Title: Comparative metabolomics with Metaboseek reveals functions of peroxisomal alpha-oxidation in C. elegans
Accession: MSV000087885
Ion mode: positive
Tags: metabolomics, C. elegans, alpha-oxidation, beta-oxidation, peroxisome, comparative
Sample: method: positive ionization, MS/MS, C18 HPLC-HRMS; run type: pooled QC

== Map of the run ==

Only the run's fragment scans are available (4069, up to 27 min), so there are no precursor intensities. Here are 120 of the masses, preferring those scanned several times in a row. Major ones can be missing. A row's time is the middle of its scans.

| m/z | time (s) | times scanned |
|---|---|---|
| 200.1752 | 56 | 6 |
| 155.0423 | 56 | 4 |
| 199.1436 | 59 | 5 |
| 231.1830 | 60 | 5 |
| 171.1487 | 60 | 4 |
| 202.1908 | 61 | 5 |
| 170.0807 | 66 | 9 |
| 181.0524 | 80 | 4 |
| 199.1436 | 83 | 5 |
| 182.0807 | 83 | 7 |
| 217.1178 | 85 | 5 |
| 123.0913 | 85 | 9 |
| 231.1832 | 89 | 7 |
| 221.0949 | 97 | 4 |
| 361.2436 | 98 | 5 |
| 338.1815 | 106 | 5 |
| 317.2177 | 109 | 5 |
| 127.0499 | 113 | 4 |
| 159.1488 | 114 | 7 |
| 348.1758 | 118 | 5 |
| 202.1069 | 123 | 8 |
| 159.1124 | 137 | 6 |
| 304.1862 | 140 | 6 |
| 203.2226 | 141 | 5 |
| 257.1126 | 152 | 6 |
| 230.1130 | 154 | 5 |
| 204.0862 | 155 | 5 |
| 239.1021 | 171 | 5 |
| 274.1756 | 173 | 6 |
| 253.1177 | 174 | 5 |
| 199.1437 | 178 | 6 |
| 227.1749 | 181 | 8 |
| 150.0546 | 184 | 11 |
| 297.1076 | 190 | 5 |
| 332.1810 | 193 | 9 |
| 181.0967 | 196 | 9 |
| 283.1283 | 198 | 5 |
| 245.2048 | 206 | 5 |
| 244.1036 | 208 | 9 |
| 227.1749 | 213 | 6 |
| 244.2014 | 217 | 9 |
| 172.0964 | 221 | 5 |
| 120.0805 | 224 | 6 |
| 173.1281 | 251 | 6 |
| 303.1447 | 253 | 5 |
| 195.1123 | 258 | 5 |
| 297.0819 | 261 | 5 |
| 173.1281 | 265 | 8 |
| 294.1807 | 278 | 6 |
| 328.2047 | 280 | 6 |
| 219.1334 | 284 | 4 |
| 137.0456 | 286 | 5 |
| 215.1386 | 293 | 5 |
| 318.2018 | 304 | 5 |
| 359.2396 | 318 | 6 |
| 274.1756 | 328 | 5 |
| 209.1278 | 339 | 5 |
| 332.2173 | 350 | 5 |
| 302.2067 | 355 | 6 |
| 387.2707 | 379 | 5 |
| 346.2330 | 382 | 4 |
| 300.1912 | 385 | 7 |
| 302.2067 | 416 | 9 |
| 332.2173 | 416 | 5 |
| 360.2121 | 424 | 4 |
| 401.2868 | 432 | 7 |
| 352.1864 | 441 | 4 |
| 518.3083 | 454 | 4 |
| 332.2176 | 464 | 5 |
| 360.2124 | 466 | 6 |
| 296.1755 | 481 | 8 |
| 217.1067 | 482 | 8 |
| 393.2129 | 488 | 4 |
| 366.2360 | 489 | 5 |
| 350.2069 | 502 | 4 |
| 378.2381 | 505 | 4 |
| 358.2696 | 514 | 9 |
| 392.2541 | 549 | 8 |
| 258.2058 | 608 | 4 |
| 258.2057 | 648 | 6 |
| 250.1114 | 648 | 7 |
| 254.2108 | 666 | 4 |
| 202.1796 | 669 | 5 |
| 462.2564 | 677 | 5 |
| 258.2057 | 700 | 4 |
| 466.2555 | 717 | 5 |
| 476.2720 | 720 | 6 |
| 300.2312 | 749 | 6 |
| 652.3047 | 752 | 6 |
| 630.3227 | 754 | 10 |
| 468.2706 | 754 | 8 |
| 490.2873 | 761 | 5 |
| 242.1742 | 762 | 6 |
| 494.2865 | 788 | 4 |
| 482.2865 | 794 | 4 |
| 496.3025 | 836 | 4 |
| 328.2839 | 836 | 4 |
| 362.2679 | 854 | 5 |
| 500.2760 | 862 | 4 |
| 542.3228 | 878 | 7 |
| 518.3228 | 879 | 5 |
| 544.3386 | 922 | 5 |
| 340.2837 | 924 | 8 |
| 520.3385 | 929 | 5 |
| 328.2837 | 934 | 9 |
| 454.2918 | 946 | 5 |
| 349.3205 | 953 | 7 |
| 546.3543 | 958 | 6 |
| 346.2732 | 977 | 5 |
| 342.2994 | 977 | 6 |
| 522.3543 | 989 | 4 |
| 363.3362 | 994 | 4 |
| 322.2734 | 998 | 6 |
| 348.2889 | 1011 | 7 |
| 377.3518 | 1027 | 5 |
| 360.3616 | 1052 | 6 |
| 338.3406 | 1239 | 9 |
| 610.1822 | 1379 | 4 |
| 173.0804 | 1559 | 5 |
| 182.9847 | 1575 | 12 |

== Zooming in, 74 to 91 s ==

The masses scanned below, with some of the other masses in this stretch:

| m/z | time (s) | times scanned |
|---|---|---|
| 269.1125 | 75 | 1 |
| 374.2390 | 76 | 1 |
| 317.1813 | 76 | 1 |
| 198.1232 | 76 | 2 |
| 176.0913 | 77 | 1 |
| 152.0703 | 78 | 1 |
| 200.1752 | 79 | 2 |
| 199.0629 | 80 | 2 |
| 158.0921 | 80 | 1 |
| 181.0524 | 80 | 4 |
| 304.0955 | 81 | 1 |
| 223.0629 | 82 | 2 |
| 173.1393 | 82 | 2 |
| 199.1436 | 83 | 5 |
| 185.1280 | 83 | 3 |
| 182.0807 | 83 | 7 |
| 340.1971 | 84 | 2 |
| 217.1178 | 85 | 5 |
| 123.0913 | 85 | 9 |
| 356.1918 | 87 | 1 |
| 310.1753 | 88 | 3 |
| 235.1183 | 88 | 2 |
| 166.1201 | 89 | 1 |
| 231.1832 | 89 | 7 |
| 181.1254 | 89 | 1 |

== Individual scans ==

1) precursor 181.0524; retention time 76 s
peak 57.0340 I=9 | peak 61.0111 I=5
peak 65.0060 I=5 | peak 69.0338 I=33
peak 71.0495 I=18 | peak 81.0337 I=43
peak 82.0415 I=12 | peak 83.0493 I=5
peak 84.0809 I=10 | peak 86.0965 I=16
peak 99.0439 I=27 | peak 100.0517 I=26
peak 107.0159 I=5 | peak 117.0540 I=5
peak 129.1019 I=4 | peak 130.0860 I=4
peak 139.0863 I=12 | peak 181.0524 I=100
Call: Fragments with one fitting formula: 117.0540 C5H9O3+, 71.0495 C4H7O+.

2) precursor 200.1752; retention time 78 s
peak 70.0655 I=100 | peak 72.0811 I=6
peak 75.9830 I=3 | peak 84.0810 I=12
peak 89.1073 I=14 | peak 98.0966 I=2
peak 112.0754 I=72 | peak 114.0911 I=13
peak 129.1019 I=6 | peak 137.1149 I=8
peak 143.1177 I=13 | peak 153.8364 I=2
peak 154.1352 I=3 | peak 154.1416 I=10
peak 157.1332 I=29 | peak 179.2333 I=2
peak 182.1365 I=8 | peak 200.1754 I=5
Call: C10H22N3O+; most likely C10H21N3O as [M+H]+. No structure assigned. (p = 0.71).
Peak assignments: m/z 70.0655 C4H8N+; m/z 72.0811 C4H10N+; m/z 84.0810 C5H10N+; m/z 89.1073 C4H13N2+; m/z 112.0754 C6H10NO+ (loss of C4H12N2); m/z 114.0911 C6H12NO+ (loss of C4H10N2); m/z 129.1019 C6H13N2O+ (loss of C4H9N); m/z 143.1177 C7H15N2O+ (loss of C3H7N); m/z 157.1332 C8H17N2O+ (loss of C2H5N); m/z 200.1754 C10H22N3O+ (precursor)

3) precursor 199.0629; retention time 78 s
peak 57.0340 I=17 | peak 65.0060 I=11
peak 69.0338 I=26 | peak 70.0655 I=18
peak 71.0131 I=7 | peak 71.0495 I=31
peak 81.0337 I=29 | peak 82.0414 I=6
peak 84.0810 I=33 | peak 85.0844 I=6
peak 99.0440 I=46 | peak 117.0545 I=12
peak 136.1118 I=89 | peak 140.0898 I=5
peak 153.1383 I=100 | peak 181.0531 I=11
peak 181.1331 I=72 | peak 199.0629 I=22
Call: Neutral losses: H2O to 181.0531. Fragments with one fitting formula: 84.0810 C5H10N+, 81.0337 C5H5O+, 69.0338 C4H5O+. Possible markers: 84.0810 (lysine or pipecolate immonium).

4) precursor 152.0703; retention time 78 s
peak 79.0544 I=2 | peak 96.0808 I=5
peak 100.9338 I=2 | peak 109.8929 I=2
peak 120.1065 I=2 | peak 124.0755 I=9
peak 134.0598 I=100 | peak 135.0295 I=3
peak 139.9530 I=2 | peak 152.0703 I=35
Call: Ion formula C8H10NO2+; adduct and structure open. (p = 1.00).
Peak assignments: m/z 96.0808 C6H10N+ (loss of C2O2); m/z 124.0755 C7H10NO+ (loss of CO); m/z 134.0598 C8H8NO+ (loss of H2O); m/z 152.0703 C8H10NO2+ (precursor)

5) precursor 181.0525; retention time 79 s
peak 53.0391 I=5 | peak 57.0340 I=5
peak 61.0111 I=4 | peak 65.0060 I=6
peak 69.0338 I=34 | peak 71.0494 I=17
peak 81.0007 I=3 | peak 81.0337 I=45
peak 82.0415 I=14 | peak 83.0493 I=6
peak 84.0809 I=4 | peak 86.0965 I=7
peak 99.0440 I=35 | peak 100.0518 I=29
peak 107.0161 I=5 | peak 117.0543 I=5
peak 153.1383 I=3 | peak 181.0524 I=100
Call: Fragments with one fitting formula: 117.0543 C5H9O3+, 71.0494 C4H7O+.

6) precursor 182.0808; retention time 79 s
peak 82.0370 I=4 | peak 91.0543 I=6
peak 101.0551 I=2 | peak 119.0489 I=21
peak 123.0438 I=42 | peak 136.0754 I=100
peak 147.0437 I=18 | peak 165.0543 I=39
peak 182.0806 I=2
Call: Level 2: Tyrosine | C9H11NO3 | [M+H]+ | NC(Cc1ccc(O)cc1)C(=O)O. Compound class: Carboxylic acids and derivatives.
Peak assignments: m/z 91.0543 C7H7+ (loss of C2H5NO3); m/z 119.0489 C8H7O+ (loss of CH5NO2); m/z 123.0438 C7H7O2+ (loss of C2H5NO); m/z 136.0754 C8H10NO+ (loss of CH2O2); m/z 147.0437 C9H7O2+ (loss of H2O + NH3); m/z 165.0543 C9H9O3+ (loss of NH3); m/z 182.0806 C9H12NO3+ (precursor)

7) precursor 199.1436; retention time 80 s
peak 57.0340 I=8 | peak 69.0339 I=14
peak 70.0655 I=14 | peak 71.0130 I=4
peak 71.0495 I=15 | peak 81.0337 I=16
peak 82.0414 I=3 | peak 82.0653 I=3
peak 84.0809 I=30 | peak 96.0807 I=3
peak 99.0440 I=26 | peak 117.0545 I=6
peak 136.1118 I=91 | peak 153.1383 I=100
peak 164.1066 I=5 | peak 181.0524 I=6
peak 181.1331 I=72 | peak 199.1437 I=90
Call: Ion formula C10H19N2O2+; adduct and structure open. (p = 1.00). Likely class: Carboxylic acids and derivatives.
Peak assignments: m/z 57.0340 C3H5O+; m/z 69.0339 C4H5O+; m/z 70.0655 C4H8N+; m/z 71.0130 C3H3O2+; m/z 71.0495 C4H7O+; m/z 81.0337 C5H5O+; m/z 84.0809 C5H10N+; m/z 99.0440 C5H7O2+; m/z 136.1118 C9H14N+ (loss of CH5NO2); m/z 153.1383 C9H17N2+ (loss of CH2O2); m/z 164.1066 C10H14NO+ (loss of H2O + NH3); m/z 181.1331 C10H17N2O+ (loss of H2O); m/z 199.1437 C10H19N2O2+ (precursor)

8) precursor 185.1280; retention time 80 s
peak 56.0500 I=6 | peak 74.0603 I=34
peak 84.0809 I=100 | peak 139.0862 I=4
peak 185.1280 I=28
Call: Ion formula C9H17N2O2+; adduct and structure open. (p = 1.00). Likely class: Carboxylic acids and derivatives.
Peak assignments: m/z 56.0500 C3H6N+; m/z 74.0603 C3H8NO+; m/z 84.0809 C5H10N+; m/z 139.0862 C7H11N2O+ (loss of C2H6O); m/z 185.1280 C9H17N2O2+ (precursor)

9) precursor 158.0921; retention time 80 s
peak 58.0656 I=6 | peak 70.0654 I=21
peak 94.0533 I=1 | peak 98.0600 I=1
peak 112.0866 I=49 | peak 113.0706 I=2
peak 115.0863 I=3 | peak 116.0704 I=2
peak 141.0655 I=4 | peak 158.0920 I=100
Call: C6H12N3O2+; most likely C6H11N3O2 as [M+H]+. No structure assigned. (p = 0.96). Likely class: Carboxylic acids and derivatives.
Peak assignments: m/z 58.0656 C3H8N+; m/z 70.0654 C4H8N+ (loss of C2H4N2O2); m/z 112.0866 C5H10N3+ (loss of CH2O2); m/z 115.0863 C5H11N2O+ (loss of HNCO); m/z 116.0704 C5H10NO2+ (loss of CH2N2); m/z 141.0655 C6H9N2O2+ (loss of NH3); m/z 158.0920 C6H12N3O2+ (precursor)
Possible structures for C6H11N3O2 [M+H]+ (probability): 2-amino-5-(cyanoamino)pentanoic acid, N#CNCCCC(N)C(=O)O (30%); NC1=NCCCC(C(=O)O)N1 (23%); 2-amino-2-(propyliminomethylimino)acetic acid, CCCN=CN=C(N)C(=O)O (4%); other (43%)

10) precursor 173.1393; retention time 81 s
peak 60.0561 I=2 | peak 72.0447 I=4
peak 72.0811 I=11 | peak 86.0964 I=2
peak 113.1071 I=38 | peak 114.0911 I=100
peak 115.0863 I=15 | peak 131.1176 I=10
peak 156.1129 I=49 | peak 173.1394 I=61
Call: Likely Acetylagmatine, CC(=O)NCCCCNC(=N)N (C7H16N4O, [M+H]+). (p = 0.81). Likely class: Carboxylic acids and derivatives.
Peak assignments: m/z 72.0811 C4H10N+; m/z 113.1071 C6H13N2+ (loss of CH4N2O); m/z 114.0911 C6H12NO+ (piece *CCCCNC(C)=O); m/z 115.0863 C5H11N2O+ (loss of C2H6N2); m/z 131.1176 C6H15N2O+ (loss of CH2N2); m/z 156.1129 C7H14N3O+ (loss of NH3); m/z 173.1394 C7H17N4O+ (precursor)
Possible structures for C7H16N4O [M+H]+ (probability): Acetylagmatine, CC(=O)NCCCCNC(=N)N (81%); other (19%)

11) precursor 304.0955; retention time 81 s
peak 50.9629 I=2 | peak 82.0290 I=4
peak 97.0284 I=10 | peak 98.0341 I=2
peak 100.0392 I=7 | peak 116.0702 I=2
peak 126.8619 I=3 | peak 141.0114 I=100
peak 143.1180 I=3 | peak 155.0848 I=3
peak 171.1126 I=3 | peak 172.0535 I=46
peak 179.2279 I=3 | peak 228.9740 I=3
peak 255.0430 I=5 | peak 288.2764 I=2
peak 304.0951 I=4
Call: Tentatively 5-(Methylaminomethyl)-2-thiouridine, CNCc1cn(C2OC(CO)C(O)C2O)c(=S)[nH]c1=O (C11H17N3O5S, [M+H]+). (p = 0.67).
Peak assignments: m/z 97.0284 C5H5O2+; m/z 100.0392 C4H6NO2+; m/z 141.0114 C5H5N2OS+; m/z 172.0535 C6H10N3OS+; m/z 255.0430 C10H11N2O4S+; m/z 304.0951 C11H18N3O5S+ (precursor)
Possible structures for C11H17N3O5S [M+H]+ (probability): 5-(Methylaminomethyl)-2-thiouridine, CNCc1cn(C2OC(CO)C(O)C2O)c(=S)[nH]c1=O (67%); other (33%)

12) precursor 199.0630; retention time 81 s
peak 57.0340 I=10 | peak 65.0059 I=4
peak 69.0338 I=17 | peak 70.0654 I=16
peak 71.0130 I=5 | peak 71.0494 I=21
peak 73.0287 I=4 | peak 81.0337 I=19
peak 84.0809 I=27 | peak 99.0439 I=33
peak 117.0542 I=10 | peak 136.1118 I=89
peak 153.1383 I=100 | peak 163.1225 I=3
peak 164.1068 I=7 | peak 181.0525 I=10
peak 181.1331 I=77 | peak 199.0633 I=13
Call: Fragments with one fitting formula: 84.0809 C5H10N+, 81.0337 C5H5O+, 71.0494 C4H7O+, 70.0654 C4H8N+, 69.0338 C4H5O+. Possible markers: 84.0809 (lysine or pipecolate immonium), 70.0654 (proline immonium).

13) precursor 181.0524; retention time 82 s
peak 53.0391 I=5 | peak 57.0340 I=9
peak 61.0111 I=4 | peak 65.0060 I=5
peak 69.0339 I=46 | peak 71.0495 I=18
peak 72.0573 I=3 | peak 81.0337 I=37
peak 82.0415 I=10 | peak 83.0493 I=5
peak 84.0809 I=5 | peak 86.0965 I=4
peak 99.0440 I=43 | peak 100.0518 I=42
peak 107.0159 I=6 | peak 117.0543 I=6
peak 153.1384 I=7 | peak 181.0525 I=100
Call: Fragments with one fitting formula: 117.0543 C5H9O3+, 71.0495 C4H7O+.

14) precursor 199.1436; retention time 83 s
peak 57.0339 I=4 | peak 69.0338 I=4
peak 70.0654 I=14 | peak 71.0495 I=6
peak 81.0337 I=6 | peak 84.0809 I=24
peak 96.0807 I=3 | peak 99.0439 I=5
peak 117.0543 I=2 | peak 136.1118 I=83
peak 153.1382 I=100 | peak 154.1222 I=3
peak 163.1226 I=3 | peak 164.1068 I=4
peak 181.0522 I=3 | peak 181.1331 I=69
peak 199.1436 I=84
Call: Ion formula C10H19N2O2+; adduct and structure open. (p = 1.00). Likely class: Carboxylic acids and derivatives.
Peak assignments: m/z 69.0338 C4H5O+; m/z 70.0654 C4H8N+; m/z 71.0495 C4H7O+; m/z 81.0337 C5H5O+; m/z 84.0809 C5H10N+; m/z 99.0439 C5H7O2+; m/z 136.1118 C9H14N+ (loss of CH5NO2); m/z 153.1382 C9H17N2+ (loss of CH2O2); m/z 164.1068 C10H14NO+ (loss of H2O + NH3); m/z 181.1331 C10H17N2O+ (loss of H2O); m/z 199.1436 C10H19N2O2+ (precursor)

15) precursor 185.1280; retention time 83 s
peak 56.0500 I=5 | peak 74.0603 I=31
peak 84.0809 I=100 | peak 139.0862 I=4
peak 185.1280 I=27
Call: Ion formula C9H17N2O2+; adduct and structure open. (p = 1.00). Likely class: Carboxylic acids and derivatives.
Peak assignments: m/z 56.0500 C3H6N+; m/z 74.0603 C3H8NO+; m/z 84.0809 C5H10N+; m/z 139.0862 C7H11N2O+ (loss of C2H6O); m/z 185.1280 C9H17N2O2+ (precursor)

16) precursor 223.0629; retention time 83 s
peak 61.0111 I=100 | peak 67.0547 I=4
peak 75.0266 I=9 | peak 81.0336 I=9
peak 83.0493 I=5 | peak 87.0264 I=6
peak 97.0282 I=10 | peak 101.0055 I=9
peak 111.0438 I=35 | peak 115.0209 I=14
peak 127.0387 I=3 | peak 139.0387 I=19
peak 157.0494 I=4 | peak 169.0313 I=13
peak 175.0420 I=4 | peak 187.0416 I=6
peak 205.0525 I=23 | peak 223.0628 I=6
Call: Ion formula C8H15O5S+; adduct and structure open. (p = 0.99).
Peak assignments: m/z 61.0111 C2H5S+; m/z 75.0266 C3H7S+; m/z 81.0336 C5H5O+; m/z 83.0493 C5H7O+; m/z 87.0264 C4H7S+; m/z 97.0282 C5H5O2+; m/z 101.0055 C4H5OS+; m/z 111.0438 C6H7O2+; m/z 115.0209 C5H7OS+; m/z 139.0387 C7H7O3+; m/z 169.0313 C8H9O2S+ (loss of 3 H2O); m/z 187.0416 C8H11O3S+ (loss of 2 H2O); m/z 205.0525 C8H13O4S+ (loss of H2O); m/z 223.0628 C8H15O5S+ (precursor)
Possible structures for C8H16O6S [M+H-H2O]+ (probability): CSCC(O)C(O)C(O)C(O)C(O)C=O (in silico) (20%); other (80%)

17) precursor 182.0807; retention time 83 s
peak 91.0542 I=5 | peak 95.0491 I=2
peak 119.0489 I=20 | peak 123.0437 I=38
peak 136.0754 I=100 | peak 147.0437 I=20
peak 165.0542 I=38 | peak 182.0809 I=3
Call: C9H11NO3, seen as [M+H]+. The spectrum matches Tyrosine, NC(Cc1ccc(O)cc1)C(=O)O (MSI level 2). Compound class: Organic acids and derivatives > Carboxylic acids and derivatives.
Peak assignments: m/z 91.0542 C7H7+ (loss of C2H5NO3); m/z 95.0491 C6H7O+ (loss of C3H5NO2); m/z 119.0489 C8H7O+ (loss of CH5NO2); m/z 123.0437 C7H7O2+ (loss of C2H5NO); m/z 136.0754 C8H10NO+ (loss of CH2O2); m/z 147.0437 C9H7O2+ (loss of H2O + NH3); m/z 165.0542 C9H9O3+ (loss of NH3); m/z 182.0809 C9H12NO3+ (precursor)

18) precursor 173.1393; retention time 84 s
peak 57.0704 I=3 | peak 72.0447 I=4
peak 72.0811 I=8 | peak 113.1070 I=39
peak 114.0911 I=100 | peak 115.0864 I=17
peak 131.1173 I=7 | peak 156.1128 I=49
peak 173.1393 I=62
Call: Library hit: Acetylagmatine; C7H16N4O; [M+H]+; CC(=O)NCCCCN=C(N)N.
Peak assignments: m/z 113.1070 C6H13N2+ (loss of CH4N2O); m/z 114.0911 C6H12NO+ (piece *CCCCNC(C)=O); m/z 115.0864 C5H11N2O+ (loss of C2H6N2); m/z 131.1173 C6H15N2O+ (loss of CH2N2); m/z 156.1128 C7H14N3O+ (loss of NH3); m/z 173.1393 C7H17N4O+ (precursor)

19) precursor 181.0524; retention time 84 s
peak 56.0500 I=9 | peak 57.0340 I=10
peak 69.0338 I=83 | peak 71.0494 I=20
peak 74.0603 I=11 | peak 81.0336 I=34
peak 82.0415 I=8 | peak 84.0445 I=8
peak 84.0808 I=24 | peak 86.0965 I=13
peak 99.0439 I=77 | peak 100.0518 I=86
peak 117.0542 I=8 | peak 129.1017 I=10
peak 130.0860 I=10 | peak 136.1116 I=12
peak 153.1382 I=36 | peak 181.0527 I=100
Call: Fragments with one fitting formula: 117.0542 C5H9O3+, 71.0494 C4H7O+.

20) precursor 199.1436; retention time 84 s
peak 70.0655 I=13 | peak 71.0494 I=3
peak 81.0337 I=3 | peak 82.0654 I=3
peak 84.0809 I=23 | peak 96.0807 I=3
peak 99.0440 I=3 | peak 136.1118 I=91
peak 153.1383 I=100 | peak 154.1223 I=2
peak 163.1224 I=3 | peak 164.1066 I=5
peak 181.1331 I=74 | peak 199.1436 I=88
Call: Ion formula C10H19N2O2+; adduct and structure open. (p = 1.00). Likely class: Carboxylic acids and derivatives.
Peak assignments: m/z 70.0655 C4H8N+; m/z 84.0809 C5H10N+; m/z 136.1118 C9H14N+ (loss of CH5NO2); m/z 153.1383 C9H17N2+ (loss of CH2O2); m/z 164.1066 C10H14NO+ (loss of H2O + NH3); m/z 181.1331 C10H17N2O+ (loss of H2O); m/z 199.1436 C10H19N2O2+ (precursor)

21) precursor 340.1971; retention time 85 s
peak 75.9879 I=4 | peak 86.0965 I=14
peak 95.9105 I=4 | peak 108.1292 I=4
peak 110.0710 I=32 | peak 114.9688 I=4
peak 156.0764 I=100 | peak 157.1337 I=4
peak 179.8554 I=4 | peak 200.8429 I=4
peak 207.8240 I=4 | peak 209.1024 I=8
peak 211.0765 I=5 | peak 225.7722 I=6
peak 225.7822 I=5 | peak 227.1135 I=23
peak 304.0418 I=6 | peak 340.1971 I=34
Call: C15H26N5O4+; most likely C15H25N5O4 as [M+H]+. No structure assigned. (p = 0.97). Likely class: Polypeptides.
Peak assignments: m/z 86.0965 C5H12N+; m/z 110.0710 C5H8N3+; m/z 156.0764 C6H10N3O2+; m/z 209.1024 C9H13N4O2+; m/z 227.1135 C9H15N4O3+; m/z 340.1971 C15H26N5O4+ (precursor)

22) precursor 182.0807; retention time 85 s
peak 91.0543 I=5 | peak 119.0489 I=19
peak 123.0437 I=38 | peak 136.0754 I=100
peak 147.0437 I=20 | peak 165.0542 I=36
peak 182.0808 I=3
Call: Tyrosine, C9H11NO3, [M+H]+, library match (level 2). SMILES O=C(O)C(N)Cc1ccc(O)cc1. Class: Organic acids and derivatives / Carboxylic acids and derivatives.
Peak assignments: m/z 91.0543 C7H7+ (loss of C2H5NO3); m/z 119.0489 C8H7O+ (loss of CH5NO2); m/z 123.0437 C7H7O2+ (loss of C2H5NO); m/z 136.0754 C8H10NO+ (loss of CH2O2); m/z 147.0437 C9H7O2+ (loss of H2O + NH3); m/z 165.0542 C9H9O3+ (loss of NH3); m/z 182.0808 C9H12NO3+ (precursor)

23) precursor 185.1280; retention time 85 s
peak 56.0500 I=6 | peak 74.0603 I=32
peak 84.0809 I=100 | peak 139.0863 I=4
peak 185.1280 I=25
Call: Ion formula C9H17N2O2+; adduct and structure open. (p = 1.00). Likely class: Carboxylic acids and derivatives.
Peak assignments: m/z 56.0500 C3H6N+; m/z 74.0603 C3H8NO+; m/z 84.0809 C5H10N+; m/z 139.0863 C7H11N2O+ (loss of C2H6O); m/z 185.1280 C9H17N2O2+ (precursor)

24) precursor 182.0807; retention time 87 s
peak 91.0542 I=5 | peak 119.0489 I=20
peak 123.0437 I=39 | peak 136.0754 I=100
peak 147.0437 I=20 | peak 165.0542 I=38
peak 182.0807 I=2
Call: [M+H]+ of Tyrosine (C9H11NO3); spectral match. NC(Cc1ccc(O)cc1)C(=O)O. Compound class: Carboxylic acids and derivatives.
Peak assignments: m/z 91.0542 C7H7+ (loss of C2H5NO3); m/z 119.0489 C8H7O+ (loss of CH5NO2); m/z 123.0437 C7H7O2+ (loss of C2H5NO); m/z 136.0754 C8H10NO+ (loss of CH2O2); m/z 147.0437 C9H7O2+ (loss of H2O + NH3); m/z 165.0542 C9H9O3+ (loss of NH3); m/z 182.0807 C9H12NO3+ (precursor)

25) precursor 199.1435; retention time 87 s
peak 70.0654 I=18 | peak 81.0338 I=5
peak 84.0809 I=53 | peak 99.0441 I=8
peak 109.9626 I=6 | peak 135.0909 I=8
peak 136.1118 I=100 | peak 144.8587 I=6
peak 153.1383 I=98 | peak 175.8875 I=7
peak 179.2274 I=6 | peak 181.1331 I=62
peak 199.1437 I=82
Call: Ion formula C10H19N2O2+; adduct and structure open. (p = 1.00). Likely class: Carboxylic acids and derivatives.
Peak assignments: m/z 70.0654 C4H8N+; m/z 81.0338 C5H5O+; m/z 84.0809 C5H10N+; m/z 99.0441 C5H7O2+; m/z 135.0909 C8H11N2+; m/z 136.1118 C9H14N+ (loss of CH5NO2); m/z 153.1383 C9H17N2+ (loss of CH2O2); m/z 181.1331 C10H17N2O+ (loss of H2O); m/z 199.1437 C10H19N2O2+ (precursor)

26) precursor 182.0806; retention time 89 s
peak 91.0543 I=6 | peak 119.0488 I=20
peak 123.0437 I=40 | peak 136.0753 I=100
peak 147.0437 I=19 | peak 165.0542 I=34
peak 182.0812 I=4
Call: Neutral formula C9H11NO3 ([M+H]+); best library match Tyrosine, SMILES NC(Cc1ccc(O)cc1)C(=O)O. Compound class: Organic acids and derivatives > Carboxylic acids and derivatives.
Peak assignments: m/z 91.0543 C7H7+ (loss of C2H5NO3); m/z 119.0488 C8H7O+ (loss of CH5NO2); m/z 123.0437 C7H7O2+ (loss of C2H5NO); m/z 136.0753 C8H10NO+ (loss of CH2O2); m/z 147.0437 C9H7O2+ (loss of H2O + NH3); m/z 165.0542 C9H9O3+ (loss of NH3); m/z 182.0812 C9H12NO3+ (precursor)

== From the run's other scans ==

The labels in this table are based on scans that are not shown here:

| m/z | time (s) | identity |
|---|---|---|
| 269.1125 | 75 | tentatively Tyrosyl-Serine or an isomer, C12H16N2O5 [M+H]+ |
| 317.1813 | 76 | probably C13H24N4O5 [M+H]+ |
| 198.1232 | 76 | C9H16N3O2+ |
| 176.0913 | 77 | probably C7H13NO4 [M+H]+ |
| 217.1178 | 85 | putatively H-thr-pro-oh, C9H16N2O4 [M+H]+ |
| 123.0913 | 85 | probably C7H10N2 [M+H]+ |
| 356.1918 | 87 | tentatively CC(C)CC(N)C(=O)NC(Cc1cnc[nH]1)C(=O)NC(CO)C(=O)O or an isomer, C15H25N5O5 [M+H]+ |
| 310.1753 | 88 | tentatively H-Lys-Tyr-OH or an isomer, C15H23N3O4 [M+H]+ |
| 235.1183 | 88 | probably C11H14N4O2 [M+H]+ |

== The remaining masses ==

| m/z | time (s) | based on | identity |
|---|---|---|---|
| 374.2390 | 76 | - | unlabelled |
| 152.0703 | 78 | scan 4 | C8H10NO2+ |
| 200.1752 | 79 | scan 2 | probably C10H21N3O [M+H]+ |
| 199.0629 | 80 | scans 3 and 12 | unlabelled |
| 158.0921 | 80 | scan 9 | probably C6H11N3O2 [M+H]+ |
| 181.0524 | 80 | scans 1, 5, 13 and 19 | unlabelled |
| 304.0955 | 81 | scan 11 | tentatively 5-(Methylaminomethyl)-2-thiouridine, C11H17N3O5S [M+H]+ |
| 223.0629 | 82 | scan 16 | C8H15O5S+ |
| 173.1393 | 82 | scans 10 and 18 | likely Acetylagmatine, C7H16N4O [M+H]+ |
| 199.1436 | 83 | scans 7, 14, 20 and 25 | C10H19N2O2+ |
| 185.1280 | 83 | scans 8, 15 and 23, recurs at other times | C9H17N2O2+ (perhaps background, or a peak's tail) |
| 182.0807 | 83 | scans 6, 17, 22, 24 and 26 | putatively Tyrosine, C9H11NO3 [M+H]+ |
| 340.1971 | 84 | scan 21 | probably C15H25N5O4 [M+H]+ |
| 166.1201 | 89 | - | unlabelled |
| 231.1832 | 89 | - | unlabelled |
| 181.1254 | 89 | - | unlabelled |